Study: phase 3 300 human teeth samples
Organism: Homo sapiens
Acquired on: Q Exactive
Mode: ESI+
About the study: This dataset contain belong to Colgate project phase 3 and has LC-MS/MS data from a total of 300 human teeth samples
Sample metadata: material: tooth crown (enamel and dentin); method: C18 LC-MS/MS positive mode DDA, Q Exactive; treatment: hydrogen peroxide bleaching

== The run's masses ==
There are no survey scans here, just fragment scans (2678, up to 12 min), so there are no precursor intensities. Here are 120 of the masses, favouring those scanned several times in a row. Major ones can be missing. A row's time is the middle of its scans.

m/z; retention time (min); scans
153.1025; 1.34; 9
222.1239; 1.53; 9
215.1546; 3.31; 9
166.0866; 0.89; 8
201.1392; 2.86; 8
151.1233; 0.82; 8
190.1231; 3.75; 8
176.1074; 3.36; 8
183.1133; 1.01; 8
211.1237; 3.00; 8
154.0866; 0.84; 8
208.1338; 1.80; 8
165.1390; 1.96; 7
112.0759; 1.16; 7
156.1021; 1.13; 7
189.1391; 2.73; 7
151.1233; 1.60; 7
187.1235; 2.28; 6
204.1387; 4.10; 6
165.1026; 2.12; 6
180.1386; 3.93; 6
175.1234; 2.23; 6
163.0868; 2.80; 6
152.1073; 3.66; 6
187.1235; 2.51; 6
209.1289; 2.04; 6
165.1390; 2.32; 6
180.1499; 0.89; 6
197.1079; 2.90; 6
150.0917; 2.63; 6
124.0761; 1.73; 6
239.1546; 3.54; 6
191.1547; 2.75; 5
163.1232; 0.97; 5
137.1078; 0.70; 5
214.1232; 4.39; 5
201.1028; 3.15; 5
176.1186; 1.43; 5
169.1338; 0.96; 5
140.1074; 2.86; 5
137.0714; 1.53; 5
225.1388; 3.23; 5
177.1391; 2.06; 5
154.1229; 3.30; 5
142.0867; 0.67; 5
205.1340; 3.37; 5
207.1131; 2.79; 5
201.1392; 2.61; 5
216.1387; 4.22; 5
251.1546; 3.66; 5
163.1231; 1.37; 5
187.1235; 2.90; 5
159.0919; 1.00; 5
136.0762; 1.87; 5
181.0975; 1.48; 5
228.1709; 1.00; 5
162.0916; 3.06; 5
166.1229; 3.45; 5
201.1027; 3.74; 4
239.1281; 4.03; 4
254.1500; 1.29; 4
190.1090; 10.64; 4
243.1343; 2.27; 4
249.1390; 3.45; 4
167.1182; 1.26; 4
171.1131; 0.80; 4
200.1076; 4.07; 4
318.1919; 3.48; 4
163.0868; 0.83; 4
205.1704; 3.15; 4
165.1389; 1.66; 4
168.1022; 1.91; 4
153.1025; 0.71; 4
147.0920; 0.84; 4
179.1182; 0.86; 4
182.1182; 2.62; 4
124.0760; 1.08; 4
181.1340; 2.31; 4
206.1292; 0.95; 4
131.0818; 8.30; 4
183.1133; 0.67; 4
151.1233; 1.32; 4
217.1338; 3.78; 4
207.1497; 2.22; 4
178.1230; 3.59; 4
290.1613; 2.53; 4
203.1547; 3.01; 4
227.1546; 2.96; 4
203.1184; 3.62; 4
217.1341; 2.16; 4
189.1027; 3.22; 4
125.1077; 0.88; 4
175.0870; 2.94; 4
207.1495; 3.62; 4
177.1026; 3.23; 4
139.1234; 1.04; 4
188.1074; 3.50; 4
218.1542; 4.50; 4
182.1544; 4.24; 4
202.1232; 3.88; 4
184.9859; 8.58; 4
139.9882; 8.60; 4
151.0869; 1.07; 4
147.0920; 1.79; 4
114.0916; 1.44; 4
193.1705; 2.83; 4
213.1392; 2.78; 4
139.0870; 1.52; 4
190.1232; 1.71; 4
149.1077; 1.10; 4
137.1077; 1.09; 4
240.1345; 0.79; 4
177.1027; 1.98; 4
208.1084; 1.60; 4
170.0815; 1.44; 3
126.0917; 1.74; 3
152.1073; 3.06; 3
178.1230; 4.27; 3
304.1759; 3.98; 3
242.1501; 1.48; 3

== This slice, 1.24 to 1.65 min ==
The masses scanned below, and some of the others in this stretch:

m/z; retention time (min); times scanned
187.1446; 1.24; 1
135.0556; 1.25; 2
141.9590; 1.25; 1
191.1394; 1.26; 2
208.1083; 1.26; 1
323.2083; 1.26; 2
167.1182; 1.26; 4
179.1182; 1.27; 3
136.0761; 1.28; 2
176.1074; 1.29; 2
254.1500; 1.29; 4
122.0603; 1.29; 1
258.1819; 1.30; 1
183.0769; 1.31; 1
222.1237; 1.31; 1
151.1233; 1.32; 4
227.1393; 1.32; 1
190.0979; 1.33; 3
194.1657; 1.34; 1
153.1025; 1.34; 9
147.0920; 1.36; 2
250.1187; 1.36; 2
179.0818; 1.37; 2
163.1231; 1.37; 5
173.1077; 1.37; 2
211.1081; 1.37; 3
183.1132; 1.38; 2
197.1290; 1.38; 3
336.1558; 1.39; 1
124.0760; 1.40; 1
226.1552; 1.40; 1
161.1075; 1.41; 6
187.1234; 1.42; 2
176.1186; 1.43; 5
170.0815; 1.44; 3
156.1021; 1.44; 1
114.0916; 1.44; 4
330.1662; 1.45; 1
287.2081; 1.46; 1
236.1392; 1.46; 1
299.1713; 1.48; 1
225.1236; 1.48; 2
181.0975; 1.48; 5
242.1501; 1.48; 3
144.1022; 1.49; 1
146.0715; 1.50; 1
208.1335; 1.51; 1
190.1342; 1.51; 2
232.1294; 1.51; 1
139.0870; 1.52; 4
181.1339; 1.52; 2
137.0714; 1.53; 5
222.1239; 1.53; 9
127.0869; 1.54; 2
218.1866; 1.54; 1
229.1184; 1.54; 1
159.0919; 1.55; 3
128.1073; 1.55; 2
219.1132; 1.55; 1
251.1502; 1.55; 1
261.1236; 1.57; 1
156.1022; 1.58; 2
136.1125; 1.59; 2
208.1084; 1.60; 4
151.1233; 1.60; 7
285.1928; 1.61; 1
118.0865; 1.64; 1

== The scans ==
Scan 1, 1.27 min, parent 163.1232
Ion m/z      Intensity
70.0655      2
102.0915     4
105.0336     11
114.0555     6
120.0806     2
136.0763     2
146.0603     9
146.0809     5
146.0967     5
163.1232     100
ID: Best ion formula, uncertain: C10H15N2+. This scan alone may not settle the call.

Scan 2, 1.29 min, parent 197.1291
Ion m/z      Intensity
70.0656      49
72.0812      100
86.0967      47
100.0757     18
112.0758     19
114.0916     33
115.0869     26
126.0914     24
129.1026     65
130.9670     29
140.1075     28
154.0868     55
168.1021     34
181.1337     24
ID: Best ion formula, uncertain: C10H17N2O2+. Estimated probability 0.75.
Annotated peaks: 168.1021 C9H14NO2+ (loss of CH3N); 154.0868 C8H12NO2+ (loss of C2H5N); 140.1075 C8H14NO+ (loss of C2H3NO); 129.1026 C6H13N2O+ (loss of C4H4O); 126.0914 C7H12NO+ (loss of C3H5NO); 115.0869 C5H11N2O+ (loss of C5H6O); 114.0916 C6H12NO+ (loss of C4H5NO); 112.0758 C6H10NO+ (loss of C4H7NO); 100.0757 C5H10NO+ (loss of C5H7NO); 86.0967 C5H12N+ (loss of C5H5NO2); 72.0812 C4H10N+ (loss of C6H7NO2); 70.0656 C4H8N+ (loss of C6H9NO2)

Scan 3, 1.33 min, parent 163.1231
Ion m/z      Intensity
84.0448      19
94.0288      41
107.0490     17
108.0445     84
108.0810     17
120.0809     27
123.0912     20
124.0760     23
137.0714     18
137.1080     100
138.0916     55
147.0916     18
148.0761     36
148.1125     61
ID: Ion formula C10H15N2+; adduct and structure open. This scan alone may not settle the call. Some main peaks are unassigned, so the spectrum may be mixed.

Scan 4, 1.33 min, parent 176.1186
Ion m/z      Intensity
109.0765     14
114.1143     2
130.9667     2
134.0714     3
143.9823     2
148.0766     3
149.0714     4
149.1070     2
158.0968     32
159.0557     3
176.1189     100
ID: Ion formula C10H14N3+; adduct and structure open. This scan alone may not settle the call.

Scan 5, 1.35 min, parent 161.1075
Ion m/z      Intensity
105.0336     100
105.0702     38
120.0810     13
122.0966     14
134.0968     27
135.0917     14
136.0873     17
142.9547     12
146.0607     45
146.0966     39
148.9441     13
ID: Best ion formula, uncertain: C10H13N2+. Some main peaks are unassigned, so the spectrum may be mixed.

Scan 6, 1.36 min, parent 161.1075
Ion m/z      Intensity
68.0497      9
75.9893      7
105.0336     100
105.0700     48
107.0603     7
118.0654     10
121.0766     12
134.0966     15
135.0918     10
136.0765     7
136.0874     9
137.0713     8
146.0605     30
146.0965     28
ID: Best ion formula, uncertain: C10H13N2+. Some main peaks are unassigned, so the spectrum may be mixed.

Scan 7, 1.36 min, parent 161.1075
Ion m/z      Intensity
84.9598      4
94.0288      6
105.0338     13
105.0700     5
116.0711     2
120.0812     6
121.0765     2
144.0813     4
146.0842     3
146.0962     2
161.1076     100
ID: Ion formula C10H13N2+; adduct and structure open.

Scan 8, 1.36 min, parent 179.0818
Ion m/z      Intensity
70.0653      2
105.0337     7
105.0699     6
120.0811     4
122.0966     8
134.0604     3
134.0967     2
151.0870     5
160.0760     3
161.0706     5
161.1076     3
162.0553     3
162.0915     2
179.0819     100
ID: Best ion formula, uncertain: C9H11N2O2+. Estimated probability 0.82.
Annotated peaks: 179.0819 C9H11N2O2+ (precursor); 162.0553 C9H8NO2+ (loss of NH3); 161.0706 C9H9N2O+ (loss of H2O); 151.0870 C8H11N2O+ (loss of CO); 134.0604 C8H8NO+ (loss of CH3NO); 120.0811 C8H10N+ (loss of CHNO2); 105.0699 C8H9+ (loss of CH2N2O2); 105.0337 C7H5O+ (loss of C2H6N2O); 70.0653 C4H8N+ (loss of C5H3NO2)

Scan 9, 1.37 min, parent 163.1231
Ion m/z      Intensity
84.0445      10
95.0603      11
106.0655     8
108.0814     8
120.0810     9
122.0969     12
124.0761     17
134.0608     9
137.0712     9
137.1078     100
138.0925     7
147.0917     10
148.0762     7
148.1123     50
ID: Ion formula C10H15N2+; adduct and structure open. Estimated probability 0.96.
Annotated peaks: 147.0917 C9H11N2+ (loss of CH4); 137.1078 C8H13N2+ (loss of C2H2); 122.0969 C8H12N+ (loss of C2H3N); 120.0810 C8H10N+ (loss of C2H5N); 108.0814 C7H10N+ (loss of C3H5N); 106.0655 C7H8N+ (loss of C3H7N); 95.0603 C5H7N2+ (loss of C5H8)

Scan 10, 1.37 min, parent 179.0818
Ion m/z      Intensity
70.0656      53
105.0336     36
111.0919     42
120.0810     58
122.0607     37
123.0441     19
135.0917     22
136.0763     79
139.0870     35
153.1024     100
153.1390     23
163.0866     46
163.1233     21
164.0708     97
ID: Best ion formula, uncertain: C9H11N2O2+. This scan alone may not settle the call. Estimated probability 0.80.
Annotated peaks: 136.0763 C8H10NO+ (loss of HNCO); 135.0917 C8H11N2+ (loss of CO2); 123.0441 C7H7O2+ (loss of C2H4N2); 122.0607 C7H8NO+ (loss of C2H3NO); 120.0810 C8H10N+ (loss of CHNO2); 105.0336 C7H5O+ (loss of C2H6N2O); 70.0656 C4H8N+ (loss of C5H3NO2)

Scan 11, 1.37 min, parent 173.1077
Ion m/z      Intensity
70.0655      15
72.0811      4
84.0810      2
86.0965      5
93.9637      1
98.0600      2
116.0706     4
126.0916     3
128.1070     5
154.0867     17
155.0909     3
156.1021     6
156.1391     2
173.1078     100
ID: Best ion formula, uncertain: C11H13N2+. This ion alone may not settle the call.

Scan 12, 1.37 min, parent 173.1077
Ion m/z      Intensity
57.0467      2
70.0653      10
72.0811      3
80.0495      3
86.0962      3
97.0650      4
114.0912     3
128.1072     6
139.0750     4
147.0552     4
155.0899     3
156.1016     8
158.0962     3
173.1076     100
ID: Best ion formula, uncertain: C11H13N2+. This ion alone may not settle the call.

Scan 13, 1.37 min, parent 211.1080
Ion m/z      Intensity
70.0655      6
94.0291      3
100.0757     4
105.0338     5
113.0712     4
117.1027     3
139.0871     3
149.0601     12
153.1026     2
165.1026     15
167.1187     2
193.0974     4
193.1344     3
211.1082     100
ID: Ion formula C10H15N2O3+; adduct and structure open. Estimated probability 1.00.
Annotated peaks: 211.1082 C10H15N2O3+ (precursor); 193.0974 C10H13N2O2+ (loss of H2O); 167.1187 C9H15N2O+ (loss of CO2); 165.1026 C9H13N2O+ (loss of CH2O2); 153.1026 C8H13N2O+ (loss of C2H2O2); 149.0601 C9H9O2+ (loss of CH6N2O); 139.0871 C7H11N2O+ (loss of C3H4O2); 113.0712 C5H9N2O+ (loss of C5H6O2); 105.0338 C7H5O+ (loss of C3H10N2O2); 100.0757 C5H10NO+ (loss of C5H5NO2); 94.0291 C5H4NO+ (loss of C5H11NO2); 70.0655 C4H8N+ (loss of C6H7NO3)

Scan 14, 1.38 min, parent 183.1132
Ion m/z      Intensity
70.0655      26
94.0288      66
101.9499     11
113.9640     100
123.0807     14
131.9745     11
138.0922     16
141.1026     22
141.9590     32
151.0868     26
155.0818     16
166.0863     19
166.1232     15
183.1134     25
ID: Ion C9H15N2O2+, likely [M+H]+ of C9H14N2O2; structure open. Estimated probability 0.80.
Annotated peaks: 183.1134 C9H15N2O2+ (precursor); 166.0863 C9H12NO2+ (loss of NH3); 155.0818 C7H11N2O2+ (loss of C2H4); 151.0868 C8H11N2O+ (loss of CH4O); 141.1026 C7H13N2O+ (loss of C2H2O); 138.0922 C8H12NO+ (loss of CH3NO); 123.0807 C8H11O+ (loss of CH4N2O); 94.0288 C5H4NO+ (loss of C4H11NO); 70.0655 C4H8N+ (loss of C5H7NO2)

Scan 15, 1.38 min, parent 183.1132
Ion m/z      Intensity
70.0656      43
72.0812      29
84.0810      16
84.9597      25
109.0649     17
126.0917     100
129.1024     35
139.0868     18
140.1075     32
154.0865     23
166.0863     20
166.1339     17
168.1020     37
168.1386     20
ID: Best ion formula, uncertain: C9H15N2O2+. Estimated probability 0.80.
Annotated peaks: 166.0863 C9H12NO2+ (loss of NH3); 154.0865 C8H12NO2+ (loss of CH3N); 140.1075 C8H14NO+ (loss of HNCO); 139.0868 C7H11N2O+ (loss of C2H4O); 129.1024 C6H13N2O+ (loss of C3H2O); 126.0917 C7H12NO+ (loss of C2H3NO); 109.0649 C7H9O+ (loss of C2H6N2O); 84.0810 C5H10N+ (loss of C4H5NO2); 72.0812 C4H10N+ (loss of C5H5NO2); 70.0656 C4H8N+ (loss of C5H7NO2)

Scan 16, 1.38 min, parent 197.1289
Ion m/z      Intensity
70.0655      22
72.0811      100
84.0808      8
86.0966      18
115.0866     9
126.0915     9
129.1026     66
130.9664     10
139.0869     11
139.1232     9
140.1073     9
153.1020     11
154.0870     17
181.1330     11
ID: Best ion formula, uncertain: C10H17N2O2+. Estimated probability 0.75.
Annotated peaks: 154.0870 C8H12NO2+ (loss of C2H5N); 153.1020 C8H13N2O+ (loss of C2H4O); 140.1073 C8H14NO+ (loss of C2H3NO); 139.1232 C8H15N2+ (loss of C2H2O2); 139.0869 C7H11N2O+ (loss of C3H6O); 129.1026 C6H13N2O+ (loss of C4H4O); 126.0915 C7H12NO+ (loss of C3H5NO); 115.0866 C5H11N2O+ (loss of C5H6O); 86.0966 C5H12N+ (loss of C5H5NO2); 84.0808 C5H10N+ (loss of C5H7NO2); 72.0811 C4H10N+ (loss of C6H7NO2); 70.0655 C4H8N+ (loss of C6H9NO2)

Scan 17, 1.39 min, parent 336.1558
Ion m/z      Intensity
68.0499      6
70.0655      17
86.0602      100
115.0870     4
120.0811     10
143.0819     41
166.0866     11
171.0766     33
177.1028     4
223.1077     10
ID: Ion C16H22N3O5+, likely [M+H]+ of C16H21N3O5; structure open. Estimated probability 0.98. Likely class: Carboxylic acids and derivatives.
Annotated peaks: 223.1077 C11H15N2O3+ (loss of C5H7NO2); 177.1028 C10H13N2O+ (loss of C6H9NO4); 171.0766 C7H11N2O3+ (loss of C9H11NO2); 166.0866 C9H12NO2+ (loss of C7H10N2O3); 143.0819 C6H11N2O2+ (loss of C10H11NO3); 120.0811 C8H10N+; 86.0602 C4H8NO+; 70.0655 C4H8N+; 68.0499 C4H6N+
Candidates for C16H21N3O5 [M+H]+, with the chance of each: O=C(CNC(=O)C1CC(O)CN1)NC(Cc1ccccc1)C(=O)O (in silico), p=0.22; something else, p=0.78

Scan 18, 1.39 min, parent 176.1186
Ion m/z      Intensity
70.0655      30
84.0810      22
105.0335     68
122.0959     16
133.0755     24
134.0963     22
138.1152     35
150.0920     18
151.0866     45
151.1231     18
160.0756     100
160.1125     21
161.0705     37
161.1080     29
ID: Ion formula C10H14N3+; adduct and structure open. This scan alone may not settle the call. Some main peaks are unassigned, so the spectrum may be mixed.

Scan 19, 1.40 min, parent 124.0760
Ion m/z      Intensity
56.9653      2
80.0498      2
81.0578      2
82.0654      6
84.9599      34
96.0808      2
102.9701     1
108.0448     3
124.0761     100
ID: Ion formula C7H10NO+; adduct and structure open. This ion alone may not settle the call.

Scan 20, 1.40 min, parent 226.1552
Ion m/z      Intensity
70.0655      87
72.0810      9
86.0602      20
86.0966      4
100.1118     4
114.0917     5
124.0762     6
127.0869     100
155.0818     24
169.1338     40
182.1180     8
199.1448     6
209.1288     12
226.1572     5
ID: Ion C11H20N3O2+, likely [M+H]+ of C11H19N3O2; structure open. Estimated probability 0.95. Likely class: Carboxylic acids and derivatives.
Annotated peaks: 226.1572 C11H20N3O2+ (precursor); 209.1288 C11H17N2O2+ (loss of NH3); 199.1448 C10H19N2O2+ (loss of HCN); 182.1180 C10H16NO2+ (loss of CH4N2); 169.1338 C9H17N2O+ (loss of C2H3NO); 155.0818 C7H11N2O2+ (loss of C4H9N); 127.0869 C6H11N2O+ (loss of C5H9NO); 124.0762 C7H10NO+ (loss of C4H10N2O); 114.0917 C6H12NO+ (loss of C5H8N2O); 86.0966 C5H12N+ (loss of C6H8N2O2); 86.0602 C4H8NO+ (loss of C7H12N2O); 72.0810 C4H10N+ (loss of C7H10N2O2); 70.0655 C4H8N+ (loss of C7H12N2O2)
Candidates for C11H19N3O2 [M+H]+, with the chance of each: NCC(=O)N1CCCC1C(=O)N1CCCC1 (in silico), p=0.19; something else, p=0.81

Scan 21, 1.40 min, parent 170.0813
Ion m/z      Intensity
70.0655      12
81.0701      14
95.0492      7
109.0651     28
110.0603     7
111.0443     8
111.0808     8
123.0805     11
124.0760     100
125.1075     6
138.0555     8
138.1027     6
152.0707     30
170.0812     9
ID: Ion formula C8H12NO3+; adduct and structure open. Estimated probability 1.00.
Annotated peaks: 170.0812 C8H12NO3+ (precursor); 152.0707 C8H10NO2+ (loss of H2O); 138.0555 C7H8NO2+ (loss of CH4O); 124.0760 C7H10NO+ (loss of CH2O2); 111.0808 C7H11O+ (loss of CHNO2); 111.0443 C6H7O2+ (loss of C2H5NO); 110.0603 C6H8NO+ (loss of C2H4O2); 109.0651 C7H9O+ (loss of CH3NO2); 95.0492 C6H7O+ (loss of C2H5NO2); 81.0701 C6H9+ (loss of C2H3NO3); 70.0655 C4H8N+ (loss of C4H4O3)

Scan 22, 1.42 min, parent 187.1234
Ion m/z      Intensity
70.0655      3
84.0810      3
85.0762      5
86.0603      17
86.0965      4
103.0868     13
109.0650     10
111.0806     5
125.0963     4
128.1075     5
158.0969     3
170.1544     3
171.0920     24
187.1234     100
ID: Best ion formula, uncertain: C12H15N2+. The call may need more than this one scan.

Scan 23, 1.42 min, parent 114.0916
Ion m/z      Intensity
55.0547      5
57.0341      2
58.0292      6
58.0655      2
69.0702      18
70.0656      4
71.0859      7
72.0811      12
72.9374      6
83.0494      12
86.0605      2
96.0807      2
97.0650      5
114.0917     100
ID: Ion formula C6H12NO+; adduct and structure open. Estimated probability 0.99.
Annotated peaks: 114.0917 C6H12NO+ (precursor); 97.0650 C6H9O+ (loss of NH3); 96.0807 C6H10N+ (loss of H2O); 86.0605 C4H8NO+ (loss of C2H4); 83.0494 C5H7O+ (loss of CH5N); 72.0811 C4H10N+ (loss of C2H2O); 71.0859 C5H11+ (loss of HNCO); 70.0656 C4H8N+ (loss of C2H4O); 69.0702 C5H9+ (loss of CH3NO); 58.0655 C3H8N+ (loss of C3H4O); 58.0292 C2H4NO+ (loss of C4H8); 57.0341 C3H5O+ (loss of C3H7N); 55.0547 C4H7+ (loss of C2H5NO)

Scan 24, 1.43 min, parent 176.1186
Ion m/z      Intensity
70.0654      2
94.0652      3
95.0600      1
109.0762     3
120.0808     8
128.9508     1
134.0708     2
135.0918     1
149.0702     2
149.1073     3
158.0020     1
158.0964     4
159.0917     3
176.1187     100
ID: Ion formula C10H14N3+; adduct and structure open. Estimated probability 0.99.
Annotated peaks: 176.1187 C10H14N3+ (precursor); 159.0917 C10H11N2+ (loss of NH3); 149.1073 C9H13N2+ (loss of HCN); 135.0918 C8H11N2+ (loss of C2H3N); 134.0708 C7H8N3+ (loss of C3H6); 120.0808 C8H10N+ (loss of C2H4N2); 109.0762 C6H9N2+ (loss of C4H5N); 95.0600 C5H7N2+ (loss of C5H7N); 94.0652 C6H8N+ (loss of C4H6N2); 70.0654 C4H8N+ (loss of C6H6N2)

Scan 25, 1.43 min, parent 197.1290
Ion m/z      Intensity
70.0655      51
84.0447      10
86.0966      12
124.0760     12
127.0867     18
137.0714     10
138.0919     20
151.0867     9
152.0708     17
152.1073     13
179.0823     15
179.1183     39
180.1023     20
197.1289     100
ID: Ion formula C10H17N2O2+; adduct and structure open. Estimated probability 0.99.
Annotated peaks: 197.1289 C10H17N2O2+ (precursor); 180.1023 C10H14NO2+ (loss of NH3); 179.1183 C10H15N2O+ (loss of H2O); 152.1073 C9H14NO+ (loss of CH3NO); 152.0708 C8H10NO2+ (loss of C2H7N); 151.0867 C8H11N2O+ (loss of C2H6O); 138.0919 C8H12NO+ (loss of C2H5NO); 137.0714 C7H9N2O+ (loss of C3H8O); 127.0867 C6H11N2O+ (loss of C4H6O); 124.0760 C7H10NO+ (loss of C3H7NO); 86.0966 C5H12N+ (loss of C5H5NO2); 84.0447 C4H6NO+ (loss of C6H11NO); 70.0655 C4H8N+ (loss of C6H9NO2)

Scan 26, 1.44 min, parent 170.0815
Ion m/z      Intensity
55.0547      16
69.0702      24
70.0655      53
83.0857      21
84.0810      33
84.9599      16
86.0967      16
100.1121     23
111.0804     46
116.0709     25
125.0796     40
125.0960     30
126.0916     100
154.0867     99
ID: Ion formula C8H12NO3+; adduct and structure open. Estimated probability 0.99.
Annotated peaks: 126.0916 C7H12NO+ (loss of CO2); 116.0709 C5H10NO2+ (loss of C3H2O); 111.0804 C7H11O+ (loss of CHNO2); 86.0967 C5H12N+ (loss of C3O3); 84.0810 C5H10N+ (loss of C3H2O3); 83.0857 C6H11+ (loss of C2HNO3); 70.0655 C4H8N+ (loss of C4H4O3); 69.0702 C5H9+ (loss of C3H3NO3); 55.0547 C4H7+ (loss of C4H5NO3)

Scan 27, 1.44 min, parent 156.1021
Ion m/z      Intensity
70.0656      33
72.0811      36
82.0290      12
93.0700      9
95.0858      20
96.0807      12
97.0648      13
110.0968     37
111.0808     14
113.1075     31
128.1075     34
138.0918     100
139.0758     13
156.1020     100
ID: Ion formula C8H14NO2+; adduct and structure open. Estimated probability 1.00.
Annotated peaks: 156.1020 C8H14NO2+ (precursor); 139.0758 C8H11O2+ (loss of NH3); 138.0918 C8H12NO+ (loss of H2O); 128.1075 C7H14NO+ (loss of CO); 111.0808 C7H11O+ (loss of CH3NO); 110.0968 C7H12N+ (loss of CH2O2); 97.0648 C6H9O+ (loss of C2H5NO); 96.0807 C6H10N+ (loss of C2H4O2); 95.0858 C7H11+ (loss of CH3NO2); 93.0700 C7H9+ (loss of CH5NO2); 82.0290 C4H4NO+ (loss of C4H10O); 72.0811 C4H10N+ (loss of C4H4O2); 70.0656 C4H8N+ (loss of C4H6O2)

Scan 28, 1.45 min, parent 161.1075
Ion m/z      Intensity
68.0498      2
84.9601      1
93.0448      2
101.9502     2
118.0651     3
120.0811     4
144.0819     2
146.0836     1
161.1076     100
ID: Ion formula C10H13N2+; adduct and structure open. Estimated probability 0.97.
Annotated peaks: 161.1076 C10H13N2+ (precursor); 146.0836 C9H10N2+•; 144.0819 C10H10N+ (loss of NH3); 120.0811 C8H10N+ (loss of C2H3N); 118.0651 C8H8N+ (loss of C2H5N); 93.0448 C5H5N2+ (loss of C5H8); 68.0498 C4H6N+ (loss of C6H7N)

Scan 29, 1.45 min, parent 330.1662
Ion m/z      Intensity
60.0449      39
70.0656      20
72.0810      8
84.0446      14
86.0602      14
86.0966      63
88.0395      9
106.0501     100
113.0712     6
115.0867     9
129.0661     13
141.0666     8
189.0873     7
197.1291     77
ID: Ion formula C14H24N3O6+; adduct and structure open. Estimated probability 1.00. Likely class: Carboxylic acids and derivatives.
Annotated peaks: 197.1291 C10H17N2O2+ (loss of C4H7NO4); 189.0873 C7H13N2O4+ (loss of C7H11NO2); 141.0666 C6H9N2O2+ (loss of C8H15NO4); 129.0661 C5H9N2O2+; 115.0867 C5H11N2O+; 113.0712 C5H9N2O+; 106.0501 C3H8NO3+; 88.0395 C3H6NO2+; 86.0966 C5H12N+; 86.0602 C4H8NO+; 84.0446 C4H6NO+; 72.0810 C4H10N+; 70.0656 C4H8N+; 60.0449 C2H6NO+
Candidates, with the chance of each: Glu-Leu-Ser, CC(C)CC(NC(=O)C(N)CCC(=O)O)C(=O)NC(CO)C(=O)O as [M+H-H2O]+, p=0.12; CC(C)CC(NC(=O)C1CCC(=O)N1)C(=O)NC(CO)C(=O)O as [M+H]+ (in silico), p=0.07; Glu-Ile-Ser, CCC(C)C(NC(=O)C(N)CCC(=O)O)C(=O)NC(CO)C(=O)O as [M+H-H2O]+, p=0.04; something else, p=0.77

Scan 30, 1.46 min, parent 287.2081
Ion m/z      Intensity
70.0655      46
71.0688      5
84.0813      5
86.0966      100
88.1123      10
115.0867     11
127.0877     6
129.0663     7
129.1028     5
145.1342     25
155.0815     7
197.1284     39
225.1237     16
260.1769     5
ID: Best ion formula, uncertain: C13H27N4O3+. The call may need more than this one scan. Estimated probability 0.53.
Annotated peaks: 197.1284 C10H17N2O2+ (loss of C3H10N2O); 155.0815 C7H11N2O2+ (loss of C6H16N2O); 145.1342 C7H17N2O+ (loss of C6H10N2O2); 129.1028 C6H13N2O+ (loss of C7H14N2O2); 129.0663 C5H9N2O2+ (loss of C8H18N2O); 127.0877 C6H11N2O+ (loss of C7H16N2O2); 115.0867 C5H11N2O+ (loss of C8H16N2O2); 88.1123 C5H14N+ (loss of C8H13N3O3); 86.0966 C5H12N+; 84.0813 C5H10N+; 70.0655 C4H8N+

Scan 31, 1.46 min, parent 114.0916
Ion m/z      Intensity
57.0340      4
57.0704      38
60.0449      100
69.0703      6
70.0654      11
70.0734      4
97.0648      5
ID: Ion formula C6H12NO+; adduct and structure open. Estimated probability 1.00.
Annotated peaks: 97.0648 C6H9O+ (loss of NH3); 70.0654 C4H8N+ (loss of C2H4O); 69.0703 C5H9+ (loss of CH3NO); 60.0449 C2H6NO+ (loss of C4H6); 57.0704 C4H9+ (loss of C2H3NO)

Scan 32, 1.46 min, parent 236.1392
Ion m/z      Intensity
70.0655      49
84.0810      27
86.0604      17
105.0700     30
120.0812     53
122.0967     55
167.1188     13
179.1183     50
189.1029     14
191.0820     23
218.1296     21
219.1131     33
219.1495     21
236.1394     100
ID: Best ion formula, uncertain: C12H18N3O2+. Estimated probability 0.59.
Annotated peaks: 236.1394 C12H18N3O2+ (precursor); 219.1131 C12H15N2O2+ (loss of NH3); 218.1296 C12H16N3O+ (loss of H2O); 191.0820 C10H11N2O2+ (loss of C2H7N); 189.1029 C11H13N2O+ (loss of CH5NO); 179.1183 C10H15N2O+ (loss of C2H3NO); 167.1188 C9H15N2O+ (loss of C3H3NO); 122.0967 C8H12N+ (loss of C4H6N2O2); 120.0812 C8H10N+ (loss of C4H8N2O2); 105.0700 C8H9+ (loss of C4H9N3O2); 86.0604 C4H8NO+ (loss of C8H10N2O); 84.0810 C5H10N+ (loss of C7H8N2O2); 70.0655 C4H8N+ (loss of C8H10N2O2)

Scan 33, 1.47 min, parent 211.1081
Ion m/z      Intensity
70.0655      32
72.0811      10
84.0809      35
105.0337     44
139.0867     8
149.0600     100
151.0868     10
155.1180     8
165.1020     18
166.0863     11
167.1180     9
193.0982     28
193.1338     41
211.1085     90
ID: Ion C10H15N2O3+, likely [M+H]+ of C10H14N2O3; structure open. Estimated probability 0.71.
Annotated peaks: 211.1085 C10H15N2O3+ (precursor); 193.0982 C10H13N2O2+ (loss of H2O); 167.1180 C9H15N2O+ (loss of CO2); 166.0863 C9H12NO2+ (loss of CH3NO); 165.1020 C9H13N2O+ (loss of CH2O2); 155.1180 C8H15N2O+ (loss of C2O2); 151.0868 C8H11N2O+ (loss of C2H4O2); 149.0600 C9H9O2+ (loss of CH6N2O); 139.0867 C7H11N2O+ (loss of C3H4O2); 105.0337 C7H5O+ (loss of C3H10N2O2); 84.0809 C5H10N+ (loss of C5H5NO3); 72.0811 C4H10N+ (loss of C6H5NO3); 70.0655 C4H8N+ (loss of C6H7NO3)

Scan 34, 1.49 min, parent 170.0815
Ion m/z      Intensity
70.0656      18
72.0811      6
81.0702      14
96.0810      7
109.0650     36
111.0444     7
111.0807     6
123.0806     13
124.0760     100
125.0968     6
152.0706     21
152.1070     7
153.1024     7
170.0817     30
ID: Ion C8H12NO3+, likely [M+H]+ of C8H11NO3; structure open. Estimated probability 0.91.
Annotated peaks: 170.0817 C8H12NO3+ (precursor); 152.0706 C8H10NO2+ (loss of H2O); 124.0760 C7H10NO+ (loss of CH2O2); 111.0807 C7H11O+ (loss of CHNO2); 111.0444 C6H7O2+ (loss of C2H5NO); 109.0650 C7H9O+ (loss of CH3NO2); 96.0810 C6H10N+ (loss of C2H2O3); 81.0702 C6H9+ (loss of C2H3NO3); 72.0811 C4H10N+ (loss of C4H2O3); 70.0656 C4H8N+ (loss of C4H4O3)

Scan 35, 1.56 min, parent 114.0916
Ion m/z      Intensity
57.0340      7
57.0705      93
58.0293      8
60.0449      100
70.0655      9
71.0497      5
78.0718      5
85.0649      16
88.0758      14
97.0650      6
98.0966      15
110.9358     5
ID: Ion formula C6H12NO+; adduct and structure open. Estimated probability 1.00.
Annotated peaks: 97.0650 C6H9O+ (loss of NH3); 88.0758 C4H10NO+ (loss of C2H2); 85.0649 C5H9O+ (loss of CH3N); 71.0497 C4H7O+ (loss of C2H5N); 70.0655 C4H8N+ (loss of C2H4O); 60.0449 C2H6NO+ (loss of C4H6); 58.0293 C2H4NO+ (loss of C4H8); 57.0705 C4H9+ (loss of C2H3NO); 57.0340 C3H5O+ (loss of C3H7N)

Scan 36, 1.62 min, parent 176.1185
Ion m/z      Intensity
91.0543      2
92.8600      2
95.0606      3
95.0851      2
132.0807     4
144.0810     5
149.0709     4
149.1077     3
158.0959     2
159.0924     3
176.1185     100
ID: Ion formula C10H14N3+; adduct and structure open. Estimated probability 0.94.
Annotated peaks: 176.1185 C10H14N3+ (precursor); 159.0924 C10H11N2+ (loss of NH3); 149.1077 C9H13N2+ (loss of HCN); 132.0807 C9H10N+ (loss of CH4N2); 95.0851 C7H11+ (loss of C3H3N3); 95.0606 C5H7N2+ (loss of C5H7N); 91.0543 C7H7+ (loss of C3H7N3)

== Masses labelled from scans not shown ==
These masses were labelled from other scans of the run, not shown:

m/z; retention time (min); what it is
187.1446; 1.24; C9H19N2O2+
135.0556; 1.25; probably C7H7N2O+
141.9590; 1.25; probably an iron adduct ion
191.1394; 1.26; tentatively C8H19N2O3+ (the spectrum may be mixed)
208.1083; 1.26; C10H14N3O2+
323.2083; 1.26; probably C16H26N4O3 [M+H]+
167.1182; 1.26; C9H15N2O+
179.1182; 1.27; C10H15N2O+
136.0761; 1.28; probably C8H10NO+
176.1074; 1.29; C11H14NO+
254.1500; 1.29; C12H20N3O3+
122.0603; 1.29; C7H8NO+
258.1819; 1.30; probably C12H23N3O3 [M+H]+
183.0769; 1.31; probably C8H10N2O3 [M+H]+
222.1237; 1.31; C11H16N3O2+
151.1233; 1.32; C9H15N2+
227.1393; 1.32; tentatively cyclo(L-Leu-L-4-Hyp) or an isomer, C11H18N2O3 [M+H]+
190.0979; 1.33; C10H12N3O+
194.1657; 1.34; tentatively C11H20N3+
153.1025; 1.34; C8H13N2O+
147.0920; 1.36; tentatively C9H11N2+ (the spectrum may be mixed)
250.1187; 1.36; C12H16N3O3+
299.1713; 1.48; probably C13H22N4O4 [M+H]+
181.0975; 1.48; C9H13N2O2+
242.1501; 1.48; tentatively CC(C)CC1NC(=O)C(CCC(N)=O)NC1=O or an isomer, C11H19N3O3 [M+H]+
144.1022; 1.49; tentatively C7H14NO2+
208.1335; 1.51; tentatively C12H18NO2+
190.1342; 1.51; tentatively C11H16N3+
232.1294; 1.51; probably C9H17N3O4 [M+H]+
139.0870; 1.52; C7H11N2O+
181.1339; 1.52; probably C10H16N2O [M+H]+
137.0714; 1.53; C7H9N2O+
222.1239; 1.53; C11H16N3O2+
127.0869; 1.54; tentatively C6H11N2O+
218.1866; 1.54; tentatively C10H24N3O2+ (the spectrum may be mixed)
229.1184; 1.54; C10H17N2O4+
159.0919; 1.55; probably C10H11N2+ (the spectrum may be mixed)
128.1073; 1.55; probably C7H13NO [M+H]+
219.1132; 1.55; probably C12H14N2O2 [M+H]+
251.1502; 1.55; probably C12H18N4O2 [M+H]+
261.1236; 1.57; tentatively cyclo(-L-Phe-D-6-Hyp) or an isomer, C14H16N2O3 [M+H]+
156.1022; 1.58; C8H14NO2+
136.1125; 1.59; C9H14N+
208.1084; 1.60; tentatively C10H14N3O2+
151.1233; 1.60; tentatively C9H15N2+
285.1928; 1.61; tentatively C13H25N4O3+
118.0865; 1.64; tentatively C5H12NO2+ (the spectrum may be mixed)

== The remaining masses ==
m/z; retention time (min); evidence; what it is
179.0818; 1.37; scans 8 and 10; tentatively C9H11N2O2+
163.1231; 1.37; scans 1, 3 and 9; tentatively C10H15N2+
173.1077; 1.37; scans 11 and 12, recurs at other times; tentatively C11H13N2+ (perhaps background, or a peak's tail)
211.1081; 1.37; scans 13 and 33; probably C10H14N2O3 [M+H]+
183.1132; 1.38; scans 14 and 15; probably C9H14N2O2 [M+H]+
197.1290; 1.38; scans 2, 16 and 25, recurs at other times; tentatively C10H17N2O2+ (perhaps background, or a peak's tail)
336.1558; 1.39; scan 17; probably C16H21N3O5 [M+H]+
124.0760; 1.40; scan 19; probably C7H10NO+
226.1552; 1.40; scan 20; probably C11H19N3O2 [M+H]+
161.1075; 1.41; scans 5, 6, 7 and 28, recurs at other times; tentatively C10H13N2+ (the spectrum may be mixed) (perhaps background, or a peak's tail)
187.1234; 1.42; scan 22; tentatively C12H15N2+
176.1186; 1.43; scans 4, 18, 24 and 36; probably C10H14N3+
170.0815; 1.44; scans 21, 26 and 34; probably C8H11NO3 [M+H]+
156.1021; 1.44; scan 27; C8H14NO2+
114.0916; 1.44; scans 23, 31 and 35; C6H12NO+
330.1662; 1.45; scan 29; C14H24N3O6+
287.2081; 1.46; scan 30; tentatively C13H27N4O3+
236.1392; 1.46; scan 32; tentatively C12H18N3O2+
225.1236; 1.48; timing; probably [M+H-NH3]+ of the molecule that gives 242.1501 (tentatively CC(C)CC1NC(=O)C(CCC(N)=O)NC1=O or an isomer)
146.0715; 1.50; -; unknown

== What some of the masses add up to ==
- At 1.48 min, 2 masses probably come from one molecule, tentatively CC(C)CC1NC(=O)C(CCC(N)=O)NC1=O or an isomer (C11H19N3O3): 242.1501 [M+H]+ and 225.1236 [M+H-NH3]+.